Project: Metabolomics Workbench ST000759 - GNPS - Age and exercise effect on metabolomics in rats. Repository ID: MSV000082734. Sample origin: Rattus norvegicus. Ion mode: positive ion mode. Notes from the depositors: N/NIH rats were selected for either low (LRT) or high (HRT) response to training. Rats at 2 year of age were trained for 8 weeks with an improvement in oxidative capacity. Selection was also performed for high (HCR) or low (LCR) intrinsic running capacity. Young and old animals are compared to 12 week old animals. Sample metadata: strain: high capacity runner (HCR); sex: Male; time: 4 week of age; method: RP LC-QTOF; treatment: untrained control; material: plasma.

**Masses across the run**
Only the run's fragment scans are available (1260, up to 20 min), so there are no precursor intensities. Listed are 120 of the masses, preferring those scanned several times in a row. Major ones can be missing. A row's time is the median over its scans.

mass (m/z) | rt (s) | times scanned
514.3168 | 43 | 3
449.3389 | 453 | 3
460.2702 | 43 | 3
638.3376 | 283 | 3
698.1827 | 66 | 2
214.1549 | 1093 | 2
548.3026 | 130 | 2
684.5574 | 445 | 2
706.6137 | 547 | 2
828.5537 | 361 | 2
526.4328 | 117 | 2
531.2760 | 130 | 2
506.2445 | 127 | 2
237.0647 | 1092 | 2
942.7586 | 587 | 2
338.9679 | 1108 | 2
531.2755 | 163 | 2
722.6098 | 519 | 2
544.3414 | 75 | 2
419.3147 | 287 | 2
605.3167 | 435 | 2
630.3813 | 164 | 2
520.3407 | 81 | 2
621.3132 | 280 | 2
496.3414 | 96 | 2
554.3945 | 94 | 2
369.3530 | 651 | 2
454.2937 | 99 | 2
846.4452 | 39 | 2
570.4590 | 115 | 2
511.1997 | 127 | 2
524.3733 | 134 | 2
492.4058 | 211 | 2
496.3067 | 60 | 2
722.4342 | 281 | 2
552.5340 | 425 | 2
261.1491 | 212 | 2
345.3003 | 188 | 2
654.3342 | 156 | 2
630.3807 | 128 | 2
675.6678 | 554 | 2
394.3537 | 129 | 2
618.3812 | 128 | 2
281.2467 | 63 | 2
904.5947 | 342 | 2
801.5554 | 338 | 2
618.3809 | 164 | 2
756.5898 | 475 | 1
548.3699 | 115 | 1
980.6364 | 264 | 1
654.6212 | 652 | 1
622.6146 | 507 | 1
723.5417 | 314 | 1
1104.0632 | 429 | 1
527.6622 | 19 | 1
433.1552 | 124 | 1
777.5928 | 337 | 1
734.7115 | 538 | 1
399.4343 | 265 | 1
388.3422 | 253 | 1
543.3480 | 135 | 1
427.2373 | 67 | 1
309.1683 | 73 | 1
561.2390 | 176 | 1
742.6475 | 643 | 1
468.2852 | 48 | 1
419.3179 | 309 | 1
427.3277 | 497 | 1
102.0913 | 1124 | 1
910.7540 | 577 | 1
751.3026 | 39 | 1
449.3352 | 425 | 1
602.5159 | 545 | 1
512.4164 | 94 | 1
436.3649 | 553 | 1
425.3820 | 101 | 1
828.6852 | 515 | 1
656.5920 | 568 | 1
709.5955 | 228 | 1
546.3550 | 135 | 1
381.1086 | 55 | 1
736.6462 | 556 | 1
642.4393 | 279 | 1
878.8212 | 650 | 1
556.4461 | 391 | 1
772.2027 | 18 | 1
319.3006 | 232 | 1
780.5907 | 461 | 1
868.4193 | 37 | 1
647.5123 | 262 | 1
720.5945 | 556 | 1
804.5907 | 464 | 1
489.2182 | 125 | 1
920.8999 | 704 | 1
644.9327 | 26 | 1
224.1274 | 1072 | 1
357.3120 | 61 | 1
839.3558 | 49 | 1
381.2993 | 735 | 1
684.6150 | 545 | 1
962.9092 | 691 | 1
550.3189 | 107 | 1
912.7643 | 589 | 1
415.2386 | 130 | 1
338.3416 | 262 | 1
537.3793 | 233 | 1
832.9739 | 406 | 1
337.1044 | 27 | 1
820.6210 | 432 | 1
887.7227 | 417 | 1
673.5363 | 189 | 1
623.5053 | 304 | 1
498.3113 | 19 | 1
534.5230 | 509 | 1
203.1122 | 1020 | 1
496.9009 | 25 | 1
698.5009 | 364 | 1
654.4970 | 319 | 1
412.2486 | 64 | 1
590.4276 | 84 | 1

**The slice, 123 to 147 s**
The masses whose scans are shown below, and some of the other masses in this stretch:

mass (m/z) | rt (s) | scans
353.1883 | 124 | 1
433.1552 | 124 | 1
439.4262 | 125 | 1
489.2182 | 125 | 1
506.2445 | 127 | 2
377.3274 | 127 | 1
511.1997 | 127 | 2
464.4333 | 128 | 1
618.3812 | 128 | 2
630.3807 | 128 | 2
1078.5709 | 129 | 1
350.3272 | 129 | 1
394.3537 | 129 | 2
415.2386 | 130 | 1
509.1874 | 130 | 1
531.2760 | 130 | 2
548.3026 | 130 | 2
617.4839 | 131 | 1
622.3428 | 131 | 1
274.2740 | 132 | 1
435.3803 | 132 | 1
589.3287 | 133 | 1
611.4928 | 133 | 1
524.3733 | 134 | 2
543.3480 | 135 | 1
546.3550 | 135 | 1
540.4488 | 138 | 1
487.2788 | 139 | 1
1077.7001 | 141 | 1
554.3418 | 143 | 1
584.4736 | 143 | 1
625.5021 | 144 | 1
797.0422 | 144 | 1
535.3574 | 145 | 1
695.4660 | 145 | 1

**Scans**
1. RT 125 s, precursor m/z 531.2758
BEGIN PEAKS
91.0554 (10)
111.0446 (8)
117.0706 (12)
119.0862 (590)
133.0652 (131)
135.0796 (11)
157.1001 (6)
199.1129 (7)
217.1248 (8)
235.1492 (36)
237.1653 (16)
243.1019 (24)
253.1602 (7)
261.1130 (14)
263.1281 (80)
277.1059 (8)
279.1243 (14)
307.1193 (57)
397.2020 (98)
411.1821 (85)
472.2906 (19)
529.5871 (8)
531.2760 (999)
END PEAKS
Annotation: Tentative composition C33H39O6+. This ion alone may not settle the call.
Fragment ions: 531.2760 = precursor; 411.1821 = C24H27O6+; 397.2020 = C24H29O5+; 307.1193 = C16H19O6+; 263.1281 = C15H19O4+; 243.1019 = C15H15O3+; 235.1492 = C18H19+; 133.0652 = C9H9O+; 119.0862 = C9H11+

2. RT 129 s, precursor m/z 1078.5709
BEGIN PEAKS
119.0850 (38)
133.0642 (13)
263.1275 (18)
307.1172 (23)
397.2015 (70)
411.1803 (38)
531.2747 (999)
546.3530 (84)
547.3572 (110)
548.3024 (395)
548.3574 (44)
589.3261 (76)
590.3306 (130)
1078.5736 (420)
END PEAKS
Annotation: Tentative composition C66H80NO12+. This ion alone may not settle the call. Much of the strong signal is not assigned to this ion.

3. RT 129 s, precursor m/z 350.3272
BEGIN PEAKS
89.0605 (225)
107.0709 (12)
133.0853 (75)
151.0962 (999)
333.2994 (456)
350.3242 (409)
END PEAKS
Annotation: Tentatively 2-[2-(2-tridecoxyethoxy)ethoxy]ethanol, CCCCCCCCCCCCCOCCOCCOCCO or a related isomer (C19H40O4, [M+NH4]+). Likely class: Organooxygen compounds.
Fragment ions: 350.3242 = precursor; 333.2994 = C19H41O4+ (NH3 lost); 151.0962 = C6H15O4+

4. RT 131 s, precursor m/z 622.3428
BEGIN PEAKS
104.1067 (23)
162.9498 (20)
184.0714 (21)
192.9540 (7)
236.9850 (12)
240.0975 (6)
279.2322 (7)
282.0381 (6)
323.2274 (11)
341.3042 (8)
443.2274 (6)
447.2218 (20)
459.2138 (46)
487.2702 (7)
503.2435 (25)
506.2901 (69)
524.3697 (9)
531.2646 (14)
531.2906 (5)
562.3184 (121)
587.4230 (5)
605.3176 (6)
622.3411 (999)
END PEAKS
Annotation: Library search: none. No confident formula. Losses from the precursor: C2H4O2 to 562.3184. Small ions: 104.1067 C5H14NO+.

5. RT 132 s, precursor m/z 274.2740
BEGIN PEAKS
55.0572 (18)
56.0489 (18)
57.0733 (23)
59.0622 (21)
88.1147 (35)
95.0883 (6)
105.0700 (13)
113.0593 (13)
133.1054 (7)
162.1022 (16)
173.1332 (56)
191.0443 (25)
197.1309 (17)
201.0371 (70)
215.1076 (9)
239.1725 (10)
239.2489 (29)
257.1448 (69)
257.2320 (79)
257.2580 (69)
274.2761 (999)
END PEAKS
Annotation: Tentative composition C16H36NO2+. This scan alone may not settle the call.

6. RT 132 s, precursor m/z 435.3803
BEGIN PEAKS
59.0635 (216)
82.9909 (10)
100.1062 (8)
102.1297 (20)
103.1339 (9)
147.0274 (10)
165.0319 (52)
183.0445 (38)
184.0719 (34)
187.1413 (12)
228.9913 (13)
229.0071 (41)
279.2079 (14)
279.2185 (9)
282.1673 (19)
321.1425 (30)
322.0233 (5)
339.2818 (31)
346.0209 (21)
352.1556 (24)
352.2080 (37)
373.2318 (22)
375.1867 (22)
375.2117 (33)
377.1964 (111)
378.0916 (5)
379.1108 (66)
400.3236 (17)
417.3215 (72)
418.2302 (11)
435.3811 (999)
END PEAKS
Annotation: Ion formula C23H51N2O5+; adduct and structure open. This ion alone may not settle the call.

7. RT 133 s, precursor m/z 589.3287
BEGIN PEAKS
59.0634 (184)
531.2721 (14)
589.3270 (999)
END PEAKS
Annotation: Tentative composition C35H45N2O6+. This ion alone may not settle the call.

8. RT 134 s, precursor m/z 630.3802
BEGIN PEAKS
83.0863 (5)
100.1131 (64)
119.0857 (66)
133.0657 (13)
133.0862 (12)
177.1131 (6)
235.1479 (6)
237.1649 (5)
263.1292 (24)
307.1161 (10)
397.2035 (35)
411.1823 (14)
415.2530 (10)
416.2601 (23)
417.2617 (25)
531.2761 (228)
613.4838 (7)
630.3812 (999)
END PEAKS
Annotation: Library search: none. Formula candidates: C39H52NO6+, score 0.14. Small ions: 119.0857 C9H11+, 100.1131 C6H14N+.

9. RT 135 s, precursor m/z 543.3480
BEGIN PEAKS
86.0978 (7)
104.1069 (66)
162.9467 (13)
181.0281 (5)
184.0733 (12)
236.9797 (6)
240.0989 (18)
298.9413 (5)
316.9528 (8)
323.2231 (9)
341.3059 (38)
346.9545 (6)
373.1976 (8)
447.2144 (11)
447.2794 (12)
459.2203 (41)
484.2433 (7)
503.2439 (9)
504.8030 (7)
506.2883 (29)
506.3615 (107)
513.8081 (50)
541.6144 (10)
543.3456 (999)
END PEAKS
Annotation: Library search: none. No confident formula. Small ions: 104.1069 C5H14NO+, 86.0978 C5H12N+.

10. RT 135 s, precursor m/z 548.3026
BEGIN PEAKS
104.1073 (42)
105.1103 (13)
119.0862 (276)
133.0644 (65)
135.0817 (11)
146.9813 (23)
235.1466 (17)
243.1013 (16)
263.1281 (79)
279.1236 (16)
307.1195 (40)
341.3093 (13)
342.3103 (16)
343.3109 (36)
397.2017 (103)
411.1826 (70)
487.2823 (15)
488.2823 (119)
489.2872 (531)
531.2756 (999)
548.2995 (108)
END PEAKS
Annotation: Tentative composition C33H42NO6+. This scan alone may not settle the call.
Fragment ions: 548.2995 = precursor; 531.2756 = C33H39O6+ (NH3 lost); 489.2872 = C31H39NO4+•; 488.2823 = C31H38NO4+ (C2H4O2 lost); 411.1826 = C24H27O6+; 397.2017 = C24H29O5+; 307.1195 = C16H19O6+; 263.1281 = C15H19O4+; 133.0644 = C9H9O+; 119.0862 = C9H11+

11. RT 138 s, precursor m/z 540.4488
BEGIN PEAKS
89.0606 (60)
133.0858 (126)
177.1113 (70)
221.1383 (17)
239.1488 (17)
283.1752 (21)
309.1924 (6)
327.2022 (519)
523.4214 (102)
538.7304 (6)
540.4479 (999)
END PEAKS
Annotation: Ion C28H62NO8+, likely [M+NH4]+ of C28H58O8; structure open.
Fragment ions: 540.4479 = precursor; 523.4214 = C28H59O8+ (NH3 lost); 327.2022 = C14H31O8+
Possible structures for C28H58O8 [M+NH4]+ (probability): CCCCCCCCCCCCCCOCCOCCOCCOCCOCCOCCOCCO, p=0.26; CCCCCCCCCCCCC(C)OCCOCCOCCOCCOCCOCCOCCO (in silico), p=0.06; something else, p=0.68

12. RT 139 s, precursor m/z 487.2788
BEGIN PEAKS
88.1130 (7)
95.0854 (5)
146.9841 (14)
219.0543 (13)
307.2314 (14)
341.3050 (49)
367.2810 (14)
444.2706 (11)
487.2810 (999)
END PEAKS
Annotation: Tentative composition C23H45NaO7P+. May be an in-source fragment.
Fragment ions: 487.2810 = precursor; 367.2810 = C20H40NaO4+; 341.3050 = C21H41O3+; 146.9841 = C4H4O4P+; 95.0854 = C7H11+

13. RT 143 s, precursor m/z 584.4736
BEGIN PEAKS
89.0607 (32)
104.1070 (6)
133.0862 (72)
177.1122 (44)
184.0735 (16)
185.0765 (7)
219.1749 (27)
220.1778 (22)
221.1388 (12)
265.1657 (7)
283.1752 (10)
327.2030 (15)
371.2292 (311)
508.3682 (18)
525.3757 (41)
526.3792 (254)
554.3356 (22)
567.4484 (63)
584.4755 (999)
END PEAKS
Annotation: Tentatively CCCCCCCCCCCCCCOCCOCCOCCOCCOCCOCCOCCOCCO or a related isomer (C30H62O9, [M+NH4]+).
Fragment ions: 584.4755 = precursor; 567.4484 = C30H63O9+ (NH3 lost); 371.2292 = C16H35O9+; 327.2030 = C14H31O8+; 219.1749 = C15H23O+; 177.1122 = C8H17O4+; 133.0862 = C6H13O3+; 89.0607 = C4H9O2+
Possible structures for C30H62O9 [M+NH4]+ (probability): CCCCCCCCCCCCCCOCCOCCOCCOCCOCCOCCOCCOCCO, p=0.39; CCCCCCCCCCCCC(C)OCCOCCOCCOCCOCCOCCOCCOCCO (in silico), p=0.05; something else, p=0.56

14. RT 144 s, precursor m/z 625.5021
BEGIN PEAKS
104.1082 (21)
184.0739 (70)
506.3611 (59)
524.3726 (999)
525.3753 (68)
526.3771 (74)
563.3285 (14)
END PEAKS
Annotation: Tentative composition C32H69N2O9+. This ion alone may not settle the call. Much of the strong signal is not assigned to this ion.

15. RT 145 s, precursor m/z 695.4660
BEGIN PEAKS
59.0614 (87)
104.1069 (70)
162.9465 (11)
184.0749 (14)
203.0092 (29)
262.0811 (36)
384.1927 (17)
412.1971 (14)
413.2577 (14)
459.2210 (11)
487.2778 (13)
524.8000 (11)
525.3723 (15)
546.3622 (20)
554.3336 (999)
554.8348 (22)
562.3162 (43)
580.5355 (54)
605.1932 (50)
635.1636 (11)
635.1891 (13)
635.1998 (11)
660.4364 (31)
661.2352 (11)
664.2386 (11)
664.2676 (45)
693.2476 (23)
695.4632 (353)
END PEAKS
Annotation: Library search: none. No confident formula. Small ions: 104.1069 C5H14NO+, 59.0614 C2H7N2+.

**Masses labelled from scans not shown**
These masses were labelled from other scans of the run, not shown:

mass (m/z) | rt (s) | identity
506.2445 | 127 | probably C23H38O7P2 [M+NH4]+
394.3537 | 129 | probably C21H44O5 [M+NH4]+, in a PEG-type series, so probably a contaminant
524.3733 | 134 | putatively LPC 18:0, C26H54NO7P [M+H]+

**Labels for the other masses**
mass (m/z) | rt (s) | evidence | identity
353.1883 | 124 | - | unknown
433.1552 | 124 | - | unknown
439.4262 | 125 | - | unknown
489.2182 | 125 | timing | probably [M+H]+ of the molecule that gives 506.2445 (C23H38O7P2)
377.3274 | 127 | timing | probably [M+H]+ of the molecule that gives 394.3537 (C21H44O5), in a PEG-type series, so probably a contaminant
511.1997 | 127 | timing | probably [M+Na]+ of the molecule that gives 506.2445 (C23H38O7P2)
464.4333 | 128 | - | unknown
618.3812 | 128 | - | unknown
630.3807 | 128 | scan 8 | unknown
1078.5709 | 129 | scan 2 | tentatively C66H80NO12+ (the spectrum may be mixed)
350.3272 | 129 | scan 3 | tentatively 2-[2-(2-tridecoxyethoxy)ethoxy]ethanol or an isomer, C19H40O4 [M+NH4]+, usually a lab contaminant
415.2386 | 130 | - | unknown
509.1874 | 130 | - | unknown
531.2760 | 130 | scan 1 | tentatively C33H39O6+
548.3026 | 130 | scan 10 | tentatively C33H42NO6+
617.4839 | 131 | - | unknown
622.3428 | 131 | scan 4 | unknown
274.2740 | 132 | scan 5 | tentatively C16H36NO2+
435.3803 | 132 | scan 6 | probably C23H51N2O5+
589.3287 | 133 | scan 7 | tentatively C35H45N2O6+
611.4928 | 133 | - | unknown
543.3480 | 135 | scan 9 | unknown
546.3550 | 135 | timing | probably [M+Na]+ of the molecule that gives 524.3733 (putatively LPC 18:0)
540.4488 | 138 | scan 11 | probably C28H58O8 [M+NH4]+
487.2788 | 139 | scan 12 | tentatively C23H45NaO7P+
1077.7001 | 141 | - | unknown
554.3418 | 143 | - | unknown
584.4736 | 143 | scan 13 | tentatively CCCCCCCCCCCCCCOCCOCCOCCOCCOCCOCCOCCOCCO or an isomer, C30H62O9 [M+NH4]+, usually a lab contaminant
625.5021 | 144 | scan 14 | tentatively C32H69N2O9+ (the spectrum may be mixed)
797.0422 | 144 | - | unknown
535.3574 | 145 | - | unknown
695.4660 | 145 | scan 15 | unknown

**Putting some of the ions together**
- At 127 s, 3 masses probably come from one molecule, C23H38O7P2: 506.2445 [M+NH4]+, 489.2182 [M+H]+ and 511.1997 [M+Na]+.
- At 129 s, 2 masses probably come from one molecule, C21H44O5, in a PEG-type series, so probably a contaminant: 394.3537 [M+NH4]+ and 377.3274 [M+H]+.
- At 134 s, 2 masses probably come from one molecule, putatively LPC 18:0 (C26H54NO7P): 524.3733 [M+H]+ and 546.3550 [M+Na]+.